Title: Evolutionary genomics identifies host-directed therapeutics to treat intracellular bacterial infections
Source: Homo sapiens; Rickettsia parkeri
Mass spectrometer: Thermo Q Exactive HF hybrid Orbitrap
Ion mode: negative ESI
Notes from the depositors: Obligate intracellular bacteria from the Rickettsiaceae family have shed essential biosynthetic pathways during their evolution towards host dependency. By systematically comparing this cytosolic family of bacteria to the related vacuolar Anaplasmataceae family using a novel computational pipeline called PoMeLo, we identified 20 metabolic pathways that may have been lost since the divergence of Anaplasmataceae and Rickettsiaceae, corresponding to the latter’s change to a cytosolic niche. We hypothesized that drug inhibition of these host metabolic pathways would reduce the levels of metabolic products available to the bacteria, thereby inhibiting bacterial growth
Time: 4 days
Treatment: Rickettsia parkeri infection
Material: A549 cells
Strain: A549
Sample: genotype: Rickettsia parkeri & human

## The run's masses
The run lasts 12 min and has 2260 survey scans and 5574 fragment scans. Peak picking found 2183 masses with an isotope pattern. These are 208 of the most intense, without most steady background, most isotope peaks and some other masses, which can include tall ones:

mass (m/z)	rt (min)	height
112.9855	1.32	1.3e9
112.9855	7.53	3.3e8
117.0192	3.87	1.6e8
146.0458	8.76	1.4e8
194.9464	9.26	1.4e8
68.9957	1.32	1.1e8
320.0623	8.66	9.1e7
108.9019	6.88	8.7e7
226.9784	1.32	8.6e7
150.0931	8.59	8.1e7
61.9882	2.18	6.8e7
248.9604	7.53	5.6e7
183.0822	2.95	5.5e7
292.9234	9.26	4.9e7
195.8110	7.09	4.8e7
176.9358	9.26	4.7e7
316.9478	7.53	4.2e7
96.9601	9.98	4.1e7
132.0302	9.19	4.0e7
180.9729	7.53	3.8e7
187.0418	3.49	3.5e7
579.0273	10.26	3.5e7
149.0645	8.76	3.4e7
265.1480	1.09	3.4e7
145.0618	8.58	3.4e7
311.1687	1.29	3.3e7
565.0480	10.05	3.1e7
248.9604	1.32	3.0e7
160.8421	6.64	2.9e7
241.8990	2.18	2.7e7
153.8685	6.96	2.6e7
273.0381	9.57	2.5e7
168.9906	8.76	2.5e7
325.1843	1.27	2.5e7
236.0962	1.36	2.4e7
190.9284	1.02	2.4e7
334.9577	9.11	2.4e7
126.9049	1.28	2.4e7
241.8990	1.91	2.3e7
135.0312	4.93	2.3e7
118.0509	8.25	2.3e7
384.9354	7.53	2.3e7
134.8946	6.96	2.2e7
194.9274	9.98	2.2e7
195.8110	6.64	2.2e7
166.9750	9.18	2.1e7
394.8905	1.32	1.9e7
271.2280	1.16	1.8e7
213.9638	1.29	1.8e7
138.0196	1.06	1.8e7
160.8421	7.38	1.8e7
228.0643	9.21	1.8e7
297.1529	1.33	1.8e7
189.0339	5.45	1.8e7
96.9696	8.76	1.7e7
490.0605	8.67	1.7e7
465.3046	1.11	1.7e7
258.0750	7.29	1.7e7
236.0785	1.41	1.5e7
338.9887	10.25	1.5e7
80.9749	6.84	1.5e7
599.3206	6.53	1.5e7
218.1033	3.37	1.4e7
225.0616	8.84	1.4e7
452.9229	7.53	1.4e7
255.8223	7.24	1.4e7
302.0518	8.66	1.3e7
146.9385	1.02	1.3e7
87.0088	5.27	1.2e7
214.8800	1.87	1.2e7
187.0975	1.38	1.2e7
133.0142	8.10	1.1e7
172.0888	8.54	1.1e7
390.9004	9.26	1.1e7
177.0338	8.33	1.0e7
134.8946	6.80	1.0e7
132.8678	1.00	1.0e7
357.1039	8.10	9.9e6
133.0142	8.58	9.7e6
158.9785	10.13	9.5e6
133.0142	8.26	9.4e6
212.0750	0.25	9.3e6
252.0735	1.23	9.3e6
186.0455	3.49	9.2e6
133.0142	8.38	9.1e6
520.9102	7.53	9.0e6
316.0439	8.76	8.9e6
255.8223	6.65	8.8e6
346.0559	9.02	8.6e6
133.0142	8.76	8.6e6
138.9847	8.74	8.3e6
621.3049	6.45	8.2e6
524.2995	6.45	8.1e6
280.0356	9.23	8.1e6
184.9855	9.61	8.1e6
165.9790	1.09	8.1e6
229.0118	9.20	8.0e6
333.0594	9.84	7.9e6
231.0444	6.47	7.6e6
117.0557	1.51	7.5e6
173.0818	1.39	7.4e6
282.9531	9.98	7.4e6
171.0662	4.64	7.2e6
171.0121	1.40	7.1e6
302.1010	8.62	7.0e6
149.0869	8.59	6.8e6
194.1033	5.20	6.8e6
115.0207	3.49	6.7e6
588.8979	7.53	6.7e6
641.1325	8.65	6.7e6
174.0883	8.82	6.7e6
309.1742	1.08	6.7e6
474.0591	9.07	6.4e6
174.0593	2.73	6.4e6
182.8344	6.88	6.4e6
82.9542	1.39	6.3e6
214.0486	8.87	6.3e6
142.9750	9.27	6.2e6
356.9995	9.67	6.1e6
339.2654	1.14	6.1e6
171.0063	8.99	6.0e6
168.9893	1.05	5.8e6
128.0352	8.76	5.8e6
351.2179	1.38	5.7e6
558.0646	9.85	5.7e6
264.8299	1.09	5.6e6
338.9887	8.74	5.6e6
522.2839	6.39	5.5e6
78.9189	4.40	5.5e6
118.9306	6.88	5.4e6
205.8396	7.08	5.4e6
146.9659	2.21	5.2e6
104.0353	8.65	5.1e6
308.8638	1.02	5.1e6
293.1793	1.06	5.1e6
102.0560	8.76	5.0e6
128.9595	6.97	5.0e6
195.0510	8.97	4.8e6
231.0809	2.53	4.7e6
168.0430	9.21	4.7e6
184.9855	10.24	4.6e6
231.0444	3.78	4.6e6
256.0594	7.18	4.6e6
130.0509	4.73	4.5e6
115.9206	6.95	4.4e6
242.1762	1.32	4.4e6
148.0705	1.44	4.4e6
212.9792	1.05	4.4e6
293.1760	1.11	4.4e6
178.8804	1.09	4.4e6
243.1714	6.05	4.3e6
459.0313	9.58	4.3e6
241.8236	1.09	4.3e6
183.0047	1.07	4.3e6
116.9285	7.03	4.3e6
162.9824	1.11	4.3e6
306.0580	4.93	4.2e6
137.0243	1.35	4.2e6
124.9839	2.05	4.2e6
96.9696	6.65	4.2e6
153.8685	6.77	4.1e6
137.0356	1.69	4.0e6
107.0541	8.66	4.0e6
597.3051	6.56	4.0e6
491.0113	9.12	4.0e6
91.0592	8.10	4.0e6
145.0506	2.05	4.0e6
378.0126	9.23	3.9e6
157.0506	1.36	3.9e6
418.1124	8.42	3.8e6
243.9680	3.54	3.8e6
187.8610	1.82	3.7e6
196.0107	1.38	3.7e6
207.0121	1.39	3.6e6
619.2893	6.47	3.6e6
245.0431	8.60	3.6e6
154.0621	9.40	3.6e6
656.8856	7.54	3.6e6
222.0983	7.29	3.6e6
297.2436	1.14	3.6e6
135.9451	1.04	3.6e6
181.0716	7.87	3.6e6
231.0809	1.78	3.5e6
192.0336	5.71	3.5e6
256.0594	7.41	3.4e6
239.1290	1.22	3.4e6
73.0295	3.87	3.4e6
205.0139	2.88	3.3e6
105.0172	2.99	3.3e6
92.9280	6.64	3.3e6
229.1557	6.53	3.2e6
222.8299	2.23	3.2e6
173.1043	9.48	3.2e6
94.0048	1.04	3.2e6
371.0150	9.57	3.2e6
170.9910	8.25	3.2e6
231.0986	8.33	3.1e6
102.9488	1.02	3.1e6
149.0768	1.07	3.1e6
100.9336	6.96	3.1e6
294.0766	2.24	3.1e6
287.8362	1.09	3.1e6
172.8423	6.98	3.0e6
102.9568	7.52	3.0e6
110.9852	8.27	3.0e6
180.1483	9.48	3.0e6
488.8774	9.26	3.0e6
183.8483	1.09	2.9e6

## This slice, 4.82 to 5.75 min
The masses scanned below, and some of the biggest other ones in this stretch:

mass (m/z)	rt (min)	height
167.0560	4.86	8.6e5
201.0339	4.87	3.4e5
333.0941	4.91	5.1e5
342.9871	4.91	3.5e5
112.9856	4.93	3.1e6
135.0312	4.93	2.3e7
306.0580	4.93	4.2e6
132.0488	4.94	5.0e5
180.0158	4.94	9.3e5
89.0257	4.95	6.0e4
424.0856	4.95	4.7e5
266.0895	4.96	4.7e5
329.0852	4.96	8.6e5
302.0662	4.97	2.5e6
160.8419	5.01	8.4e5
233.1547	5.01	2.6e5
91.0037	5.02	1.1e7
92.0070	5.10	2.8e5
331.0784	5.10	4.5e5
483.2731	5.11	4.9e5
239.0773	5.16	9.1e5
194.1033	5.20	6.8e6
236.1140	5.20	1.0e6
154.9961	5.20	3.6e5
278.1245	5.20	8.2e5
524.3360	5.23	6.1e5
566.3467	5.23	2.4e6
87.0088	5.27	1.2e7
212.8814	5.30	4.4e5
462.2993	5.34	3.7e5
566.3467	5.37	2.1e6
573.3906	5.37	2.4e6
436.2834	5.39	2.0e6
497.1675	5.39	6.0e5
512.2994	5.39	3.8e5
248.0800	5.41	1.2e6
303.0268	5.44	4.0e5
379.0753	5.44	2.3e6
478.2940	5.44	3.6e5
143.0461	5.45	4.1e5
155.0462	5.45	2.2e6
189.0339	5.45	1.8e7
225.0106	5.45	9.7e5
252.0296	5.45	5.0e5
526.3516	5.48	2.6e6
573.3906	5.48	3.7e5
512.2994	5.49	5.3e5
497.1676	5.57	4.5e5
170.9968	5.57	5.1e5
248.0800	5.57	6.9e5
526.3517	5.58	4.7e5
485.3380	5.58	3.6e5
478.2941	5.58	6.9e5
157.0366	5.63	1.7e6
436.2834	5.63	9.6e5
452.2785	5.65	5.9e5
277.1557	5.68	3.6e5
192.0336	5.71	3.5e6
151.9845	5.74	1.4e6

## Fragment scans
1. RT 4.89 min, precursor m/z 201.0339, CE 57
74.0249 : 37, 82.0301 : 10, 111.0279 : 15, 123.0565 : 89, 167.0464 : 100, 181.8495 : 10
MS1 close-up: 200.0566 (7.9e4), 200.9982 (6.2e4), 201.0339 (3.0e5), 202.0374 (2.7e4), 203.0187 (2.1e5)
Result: Ion C7H9N2O3S-, likely [M-H]- of C7H10N2O3S; structure open. (p = 0.70). Class: Carboxylic acids and derivatives.
Peak assignments: 74.0249 C2H4NO2-; 82.0301 C4H4NO-; 111.0279 C6H7S-; 123.0565 C6H7N2O-; 167.0464 C7H7N2O3-

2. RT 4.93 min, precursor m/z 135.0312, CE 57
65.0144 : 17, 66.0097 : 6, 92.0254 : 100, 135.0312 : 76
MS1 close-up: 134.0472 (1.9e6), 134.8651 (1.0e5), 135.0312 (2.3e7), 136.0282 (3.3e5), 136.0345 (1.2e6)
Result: The ion is C5H3N4O-. (p = 1.00). Class: Imidazopyrimidines.
Peak assignments: 65.0144 C3HN2-; 92.0254 C4H2N3-; 135.0312 C5H3N4O- (precursor)

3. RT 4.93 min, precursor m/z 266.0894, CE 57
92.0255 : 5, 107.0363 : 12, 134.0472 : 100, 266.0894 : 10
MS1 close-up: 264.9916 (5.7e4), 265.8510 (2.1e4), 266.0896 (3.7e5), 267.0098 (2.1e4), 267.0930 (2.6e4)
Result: Likely Adenosine, Nc1ncnc2c1ncn2C1OC(CO)C(O)C1O (C10H13N5O4, [M-H]-). (p = 0.78).
Peak assignments: 92.0255 C4H2N3-; 107.0363 C4H3N4-; 134.0472 C5H4N5- deprotonated adenine; 266.0894 C10H12N5O4- (precursor)
Ranked candidates for C10H13N5O4 [M-H]-: Adenosine, Nc1ncnc2c1ncn2C1OC(CO)C(O)C1O (0.78); none of these (0.22)

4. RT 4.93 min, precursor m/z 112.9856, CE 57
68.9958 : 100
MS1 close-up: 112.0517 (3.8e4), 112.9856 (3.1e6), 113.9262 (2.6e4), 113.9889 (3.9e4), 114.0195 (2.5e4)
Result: Tentatively Trifluoroacetic acid, O=C(O)C(F)(F)F (C2HF3O2, [M-H]-). (p = 0.54). Class: Carboxylic acids and derivatives. This scan alone may not settle the call.
Peak assignments: 68.9958 CF3-
Ranked candidates for C2HF3O2 [M-H]-: Trifluoroacetic acid, O=C(O)C(F)(F)F (0.54); 2,2-difluoro-2-hydroxyacetyl fluoride, O=C(F)C(O)(F)F (0.08); difluoromethyl carbonofluoridate, O=C(F)OC(F)F (0.03); none of these (0.35)

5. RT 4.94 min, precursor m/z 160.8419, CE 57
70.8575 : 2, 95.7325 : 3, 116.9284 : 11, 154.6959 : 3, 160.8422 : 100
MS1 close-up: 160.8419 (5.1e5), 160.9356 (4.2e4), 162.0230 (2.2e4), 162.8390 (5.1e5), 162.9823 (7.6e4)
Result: Likely inorganic or metal-containing ion. This scan alone may not settle the call. (p = 0.78)

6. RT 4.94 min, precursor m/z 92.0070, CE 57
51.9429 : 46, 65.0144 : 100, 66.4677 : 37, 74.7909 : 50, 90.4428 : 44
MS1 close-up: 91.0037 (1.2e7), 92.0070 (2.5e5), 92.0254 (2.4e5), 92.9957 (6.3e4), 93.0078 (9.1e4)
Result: Best ion formula, uncertain: C2H3O4-. What was isolated is the M+1 isotope of that ion.

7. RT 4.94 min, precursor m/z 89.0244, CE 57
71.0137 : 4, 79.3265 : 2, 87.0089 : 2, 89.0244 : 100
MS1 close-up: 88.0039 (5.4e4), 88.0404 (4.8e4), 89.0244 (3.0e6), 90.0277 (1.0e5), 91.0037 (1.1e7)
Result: Ion C3H5O3-, likely [M-H]- of C3H6O3; structure open. This scan alone may not settle the call. (p = 0.84).
Peak assignments: 71.0137 C3H3O2-; 89.0244 C3H5O3- (precursor)
Ranked candidates for C3H6O3 [M-H]-: prop-2-ene-1,1,2-triol, C=C(O)C(O)O (0.16); Lactic acid, CC(O)C(=O)O (0.09); 1,1-dihydroxypropan-2-one, CC(=O)C(O)O (0.09); Dihydroxyacetone, O=C(CO)CO (0.07); Glyceraldehyde, O=CC(O)CO (0.07); none of these (0.52)

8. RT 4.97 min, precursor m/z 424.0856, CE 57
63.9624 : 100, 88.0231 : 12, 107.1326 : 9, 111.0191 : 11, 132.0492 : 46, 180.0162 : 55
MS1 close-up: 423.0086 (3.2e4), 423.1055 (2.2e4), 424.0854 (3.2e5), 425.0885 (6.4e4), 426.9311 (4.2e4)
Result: Formula candidates: C23H19FNO2S2-, score 0.30; C14H22N3O8S2-, score 0.22.

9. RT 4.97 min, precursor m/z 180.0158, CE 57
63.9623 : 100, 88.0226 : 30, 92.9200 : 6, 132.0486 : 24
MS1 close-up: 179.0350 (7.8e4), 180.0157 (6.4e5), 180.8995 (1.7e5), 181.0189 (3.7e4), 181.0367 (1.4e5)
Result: Best ion formula, uncertain: C5H10NO2S2-. (p = 0.58).
Peak assignments: 88.0226 C3H6NS-; 132.0486 C5H10NOS-

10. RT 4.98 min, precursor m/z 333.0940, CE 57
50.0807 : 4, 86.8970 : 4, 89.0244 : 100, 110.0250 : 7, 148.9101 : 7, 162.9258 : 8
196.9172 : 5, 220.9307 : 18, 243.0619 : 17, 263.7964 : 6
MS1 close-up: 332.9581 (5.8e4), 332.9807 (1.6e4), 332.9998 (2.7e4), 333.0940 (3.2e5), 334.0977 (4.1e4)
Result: Best ion formula, uncertain: C12H17N2O9-. This scan alone may not settle the call. (p = 0.75).
Peak assignments: 89.0244 C3H5O3-; 110.0250 C5H4NO2-; 243.0619 C9H11N2O6-

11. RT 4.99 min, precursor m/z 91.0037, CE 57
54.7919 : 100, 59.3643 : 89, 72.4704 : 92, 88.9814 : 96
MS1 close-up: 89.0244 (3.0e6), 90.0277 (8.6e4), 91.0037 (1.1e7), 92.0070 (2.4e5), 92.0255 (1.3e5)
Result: Best ion formula, uncertain: C2H3O4-. This scan alone may not settle the call. Some main peaks are unassigned, so the spectrum may be mixed.

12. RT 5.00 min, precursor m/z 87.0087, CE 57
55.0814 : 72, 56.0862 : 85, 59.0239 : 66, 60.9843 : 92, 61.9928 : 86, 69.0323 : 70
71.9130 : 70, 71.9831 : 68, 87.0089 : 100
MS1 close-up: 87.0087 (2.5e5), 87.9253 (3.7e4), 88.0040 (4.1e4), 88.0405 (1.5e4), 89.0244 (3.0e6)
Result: Best ion formula, uncertain: C3H3O3-. Some main peaks are unassigned, so the spectrum may be mixed.

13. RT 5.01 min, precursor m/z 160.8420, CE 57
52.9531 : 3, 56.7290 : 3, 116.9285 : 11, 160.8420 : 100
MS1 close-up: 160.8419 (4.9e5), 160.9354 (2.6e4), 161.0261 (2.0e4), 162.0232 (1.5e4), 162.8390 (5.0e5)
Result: Likely inorganic or metal-containing ion. This scan alone may not settle the call. (p = 0.78)

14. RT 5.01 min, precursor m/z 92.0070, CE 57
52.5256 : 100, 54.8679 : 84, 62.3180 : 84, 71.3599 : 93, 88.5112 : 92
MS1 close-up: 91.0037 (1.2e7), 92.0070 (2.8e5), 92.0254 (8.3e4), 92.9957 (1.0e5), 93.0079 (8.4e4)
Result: Best ion formula, uncertain: C2H3O4-. What was isolated is the M+1 isotope of that ion.

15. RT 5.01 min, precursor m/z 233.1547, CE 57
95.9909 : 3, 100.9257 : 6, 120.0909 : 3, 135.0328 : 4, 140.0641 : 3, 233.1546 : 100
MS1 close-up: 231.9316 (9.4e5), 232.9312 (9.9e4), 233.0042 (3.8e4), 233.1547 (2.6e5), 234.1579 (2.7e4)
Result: Best ion formula, uncertain: C15H21O2-.

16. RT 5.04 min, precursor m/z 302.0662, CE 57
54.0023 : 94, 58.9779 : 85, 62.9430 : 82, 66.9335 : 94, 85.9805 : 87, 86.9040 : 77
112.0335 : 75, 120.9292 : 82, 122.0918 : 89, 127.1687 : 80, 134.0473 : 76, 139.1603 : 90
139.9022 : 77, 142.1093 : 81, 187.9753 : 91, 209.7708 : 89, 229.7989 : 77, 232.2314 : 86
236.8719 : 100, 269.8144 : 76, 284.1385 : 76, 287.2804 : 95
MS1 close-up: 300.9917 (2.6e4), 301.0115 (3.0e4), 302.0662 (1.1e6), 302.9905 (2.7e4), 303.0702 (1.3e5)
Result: Comes out with scan 3, and together they fit one molecule, C10H13N5O4, as [M-H]- there and [M+Cl]- here. That would make the ion C10H13ClN5O4-.

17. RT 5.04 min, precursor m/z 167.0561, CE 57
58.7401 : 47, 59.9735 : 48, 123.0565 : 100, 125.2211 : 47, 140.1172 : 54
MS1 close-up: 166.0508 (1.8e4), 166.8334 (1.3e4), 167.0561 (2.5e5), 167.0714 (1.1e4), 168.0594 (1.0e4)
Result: Best ion formula, uncertain: C5H11O6-. Some main peaks are unassigned, so the spectrum may be mixed.

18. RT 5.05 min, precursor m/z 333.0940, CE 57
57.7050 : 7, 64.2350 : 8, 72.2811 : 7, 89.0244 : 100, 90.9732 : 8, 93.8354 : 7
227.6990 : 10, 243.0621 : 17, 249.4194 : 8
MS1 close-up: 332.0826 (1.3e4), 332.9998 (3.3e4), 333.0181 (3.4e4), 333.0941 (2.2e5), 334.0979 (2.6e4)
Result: Best ion formula, uncertain: C12H17N2O9-. (p = 0.77).
Peak assignments: 89.0244 C3H5O3-; 243.0621 C9H11N2O6-

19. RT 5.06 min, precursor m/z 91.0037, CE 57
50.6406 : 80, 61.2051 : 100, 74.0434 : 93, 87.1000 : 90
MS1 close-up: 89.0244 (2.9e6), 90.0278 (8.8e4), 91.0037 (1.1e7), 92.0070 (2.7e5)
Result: Best ion formula, uncertain: C2H3O4-. This scan alone may not settle the call. Some main peaks are unassigned, so the spectrum may be mixed.

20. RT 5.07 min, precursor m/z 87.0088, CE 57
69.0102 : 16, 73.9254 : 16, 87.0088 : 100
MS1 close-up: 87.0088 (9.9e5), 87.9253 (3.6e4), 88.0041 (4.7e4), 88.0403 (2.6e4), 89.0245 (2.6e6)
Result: The ion is C3H3O3-. This scan alone may not settle the call.

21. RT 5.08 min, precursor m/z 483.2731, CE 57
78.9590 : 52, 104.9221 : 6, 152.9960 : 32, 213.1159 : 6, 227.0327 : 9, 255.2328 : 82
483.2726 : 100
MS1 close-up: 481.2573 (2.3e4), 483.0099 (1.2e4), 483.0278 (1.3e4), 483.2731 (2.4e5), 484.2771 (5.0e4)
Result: Level 3: LPG 16:0 | C22H45O9P | [M-H]-.
Peak assignments: 78.9590 O3P-; 152.9960 C3H6O5P-; 227.0327 C6H12O7P-; 255.2328 C16H31O2-; 483.2726 C22H44O9P- (precursor)

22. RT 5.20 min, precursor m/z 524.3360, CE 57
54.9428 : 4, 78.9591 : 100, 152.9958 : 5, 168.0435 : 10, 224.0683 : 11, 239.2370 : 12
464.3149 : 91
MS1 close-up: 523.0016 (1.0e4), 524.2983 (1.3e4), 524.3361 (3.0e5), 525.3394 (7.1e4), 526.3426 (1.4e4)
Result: The ion is C25H51NO8P-. (p = 0.99). Class: Glycerophospholipids.
Peak assignments: 78.9591 O3P-; 152.9958 C3H6O5P-; 168.0435 C4H11NO4P-; 224.0683 C7H15NO5P-; 239.2370 C16H31O-; 464.3149 C23H47NO6P-

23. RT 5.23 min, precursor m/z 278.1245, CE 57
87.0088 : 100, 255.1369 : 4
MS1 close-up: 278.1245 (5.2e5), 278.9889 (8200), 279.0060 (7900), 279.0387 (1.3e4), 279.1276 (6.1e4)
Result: The ion is C11H20NO7-. (p = 0.94).
Peak assignments: 87.0088 C3H3O3-

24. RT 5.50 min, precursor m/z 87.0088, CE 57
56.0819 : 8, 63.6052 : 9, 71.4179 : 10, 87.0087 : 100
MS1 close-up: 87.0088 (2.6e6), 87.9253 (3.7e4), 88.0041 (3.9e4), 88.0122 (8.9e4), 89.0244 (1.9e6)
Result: The ion is C3H3O3-. This scan alone may not settle the call.

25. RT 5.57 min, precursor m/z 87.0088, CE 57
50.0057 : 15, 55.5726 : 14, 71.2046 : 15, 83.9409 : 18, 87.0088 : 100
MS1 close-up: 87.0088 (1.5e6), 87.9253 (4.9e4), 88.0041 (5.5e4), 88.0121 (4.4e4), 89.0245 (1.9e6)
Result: The ion is C3H3O3-. This scan alone may not settle the call.

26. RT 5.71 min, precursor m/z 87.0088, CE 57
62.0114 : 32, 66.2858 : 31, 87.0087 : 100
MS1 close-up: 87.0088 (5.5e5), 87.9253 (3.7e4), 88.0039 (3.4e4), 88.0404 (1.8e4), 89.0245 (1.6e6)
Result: The ion is C3H3O3-. This scan alone may not settle the call.

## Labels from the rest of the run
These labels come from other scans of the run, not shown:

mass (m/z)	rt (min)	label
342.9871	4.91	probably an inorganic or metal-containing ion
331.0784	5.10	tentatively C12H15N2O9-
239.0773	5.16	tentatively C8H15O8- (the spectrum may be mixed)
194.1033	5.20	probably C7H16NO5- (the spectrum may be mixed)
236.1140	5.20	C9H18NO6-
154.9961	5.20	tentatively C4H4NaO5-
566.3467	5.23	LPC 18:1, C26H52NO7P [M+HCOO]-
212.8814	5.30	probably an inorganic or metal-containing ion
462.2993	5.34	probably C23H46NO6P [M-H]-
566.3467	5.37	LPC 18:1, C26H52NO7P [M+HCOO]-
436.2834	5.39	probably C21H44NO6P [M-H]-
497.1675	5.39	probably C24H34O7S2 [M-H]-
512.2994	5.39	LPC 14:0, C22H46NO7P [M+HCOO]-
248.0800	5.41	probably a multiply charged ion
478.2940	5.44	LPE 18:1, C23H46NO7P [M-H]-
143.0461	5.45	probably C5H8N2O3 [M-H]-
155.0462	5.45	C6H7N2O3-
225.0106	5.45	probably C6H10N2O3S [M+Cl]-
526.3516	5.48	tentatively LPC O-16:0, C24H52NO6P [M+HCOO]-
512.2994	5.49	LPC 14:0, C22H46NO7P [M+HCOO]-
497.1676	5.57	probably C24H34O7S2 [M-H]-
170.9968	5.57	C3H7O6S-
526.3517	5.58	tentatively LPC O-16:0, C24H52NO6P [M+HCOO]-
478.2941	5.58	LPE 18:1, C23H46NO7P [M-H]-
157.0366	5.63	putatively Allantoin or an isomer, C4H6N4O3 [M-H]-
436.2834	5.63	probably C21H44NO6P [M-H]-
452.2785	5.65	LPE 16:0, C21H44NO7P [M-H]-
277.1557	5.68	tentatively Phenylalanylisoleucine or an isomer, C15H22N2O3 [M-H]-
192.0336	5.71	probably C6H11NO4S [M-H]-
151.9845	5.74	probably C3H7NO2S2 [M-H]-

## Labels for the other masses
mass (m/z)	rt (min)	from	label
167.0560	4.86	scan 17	tentatively C5H11O6- (the spectrum may be mixed)
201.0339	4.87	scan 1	probably C7H10N2O3S [M-H]-
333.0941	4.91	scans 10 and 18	tentatively C12H17N2O9-
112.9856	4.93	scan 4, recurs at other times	tentatively Trifluoroacetic acid, C2HF3O2 [M-H]-, usually a lab contaminant (perhaps background, or a peak's tail)
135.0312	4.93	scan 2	C5H3N4O-
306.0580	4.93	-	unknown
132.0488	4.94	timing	probably an in-source fragment of the molecule that gives 180.0158 (tentatively C5H10NO2S2-)
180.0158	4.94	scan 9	tentatively C5H10NO2S2-
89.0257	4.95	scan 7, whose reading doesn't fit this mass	unknown
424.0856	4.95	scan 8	unknown
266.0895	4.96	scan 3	likely Adenosine, C10H13N5O4 [M-H]-
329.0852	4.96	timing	probably [M+NO3]- of the molecule that gives 266.0895 (likely Adenosine)
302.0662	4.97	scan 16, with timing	probably [M+Cl]- of the molecule that gives 266.0895 (likely Adenosine)
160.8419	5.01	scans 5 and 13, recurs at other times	probably an inorganic or metal-containing ion (perhaps background, or a peak's tail)
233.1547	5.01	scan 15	tentatively C15H21O2-
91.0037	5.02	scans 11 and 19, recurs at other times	tentatively C2H3O4- (the spectrum may be mixed) (perhaps background, or a peak's tail)
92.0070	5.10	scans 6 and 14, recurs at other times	perhaps an isotope peak of C2H3O4- (perhaps background, or a peak's tail)
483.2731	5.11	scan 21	LPG 16:0, C22H45O9P [M-H]-
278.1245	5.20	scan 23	C11H20NO7-
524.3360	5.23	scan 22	C25H51NO8P-
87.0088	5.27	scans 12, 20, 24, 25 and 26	tentatively C3H3O3- (the spectrum may be mixed)
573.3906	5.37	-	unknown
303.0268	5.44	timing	probably [M+CF3COO]- of the molecule that gives 225.0106 (C6H10N2O3S)
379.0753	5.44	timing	probably [2M-H]- of the molecule that gives 225.0106 (C6H10N2O3S)
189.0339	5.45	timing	probably [M-H]- of the molecule that gives 225.0106 (C6H10N2O3S)
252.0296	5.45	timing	probably [M+NO3]- of the molecule that gives 225.0106 (C6H10N2O3S)
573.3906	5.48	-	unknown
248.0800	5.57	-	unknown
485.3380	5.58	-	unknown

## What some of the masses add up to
- At 4.96 min, 3 masses probably come from one molecule, likely Adenosine (C10H13N5O4): 266.0895 [M-H]-, 302.0662 [M+Cl]- and 329.0852 [M+NO3]-.
- At 5.45 min, 5 masses probably come from one molecule, C6H10N2O3S: 225.0106 [M+Cl]-, 189.0339 [M-H]-, 252.0296 [M+NO3]-, 303.0268 [M+CF3COO]- and 379.0753 [2M-H]-.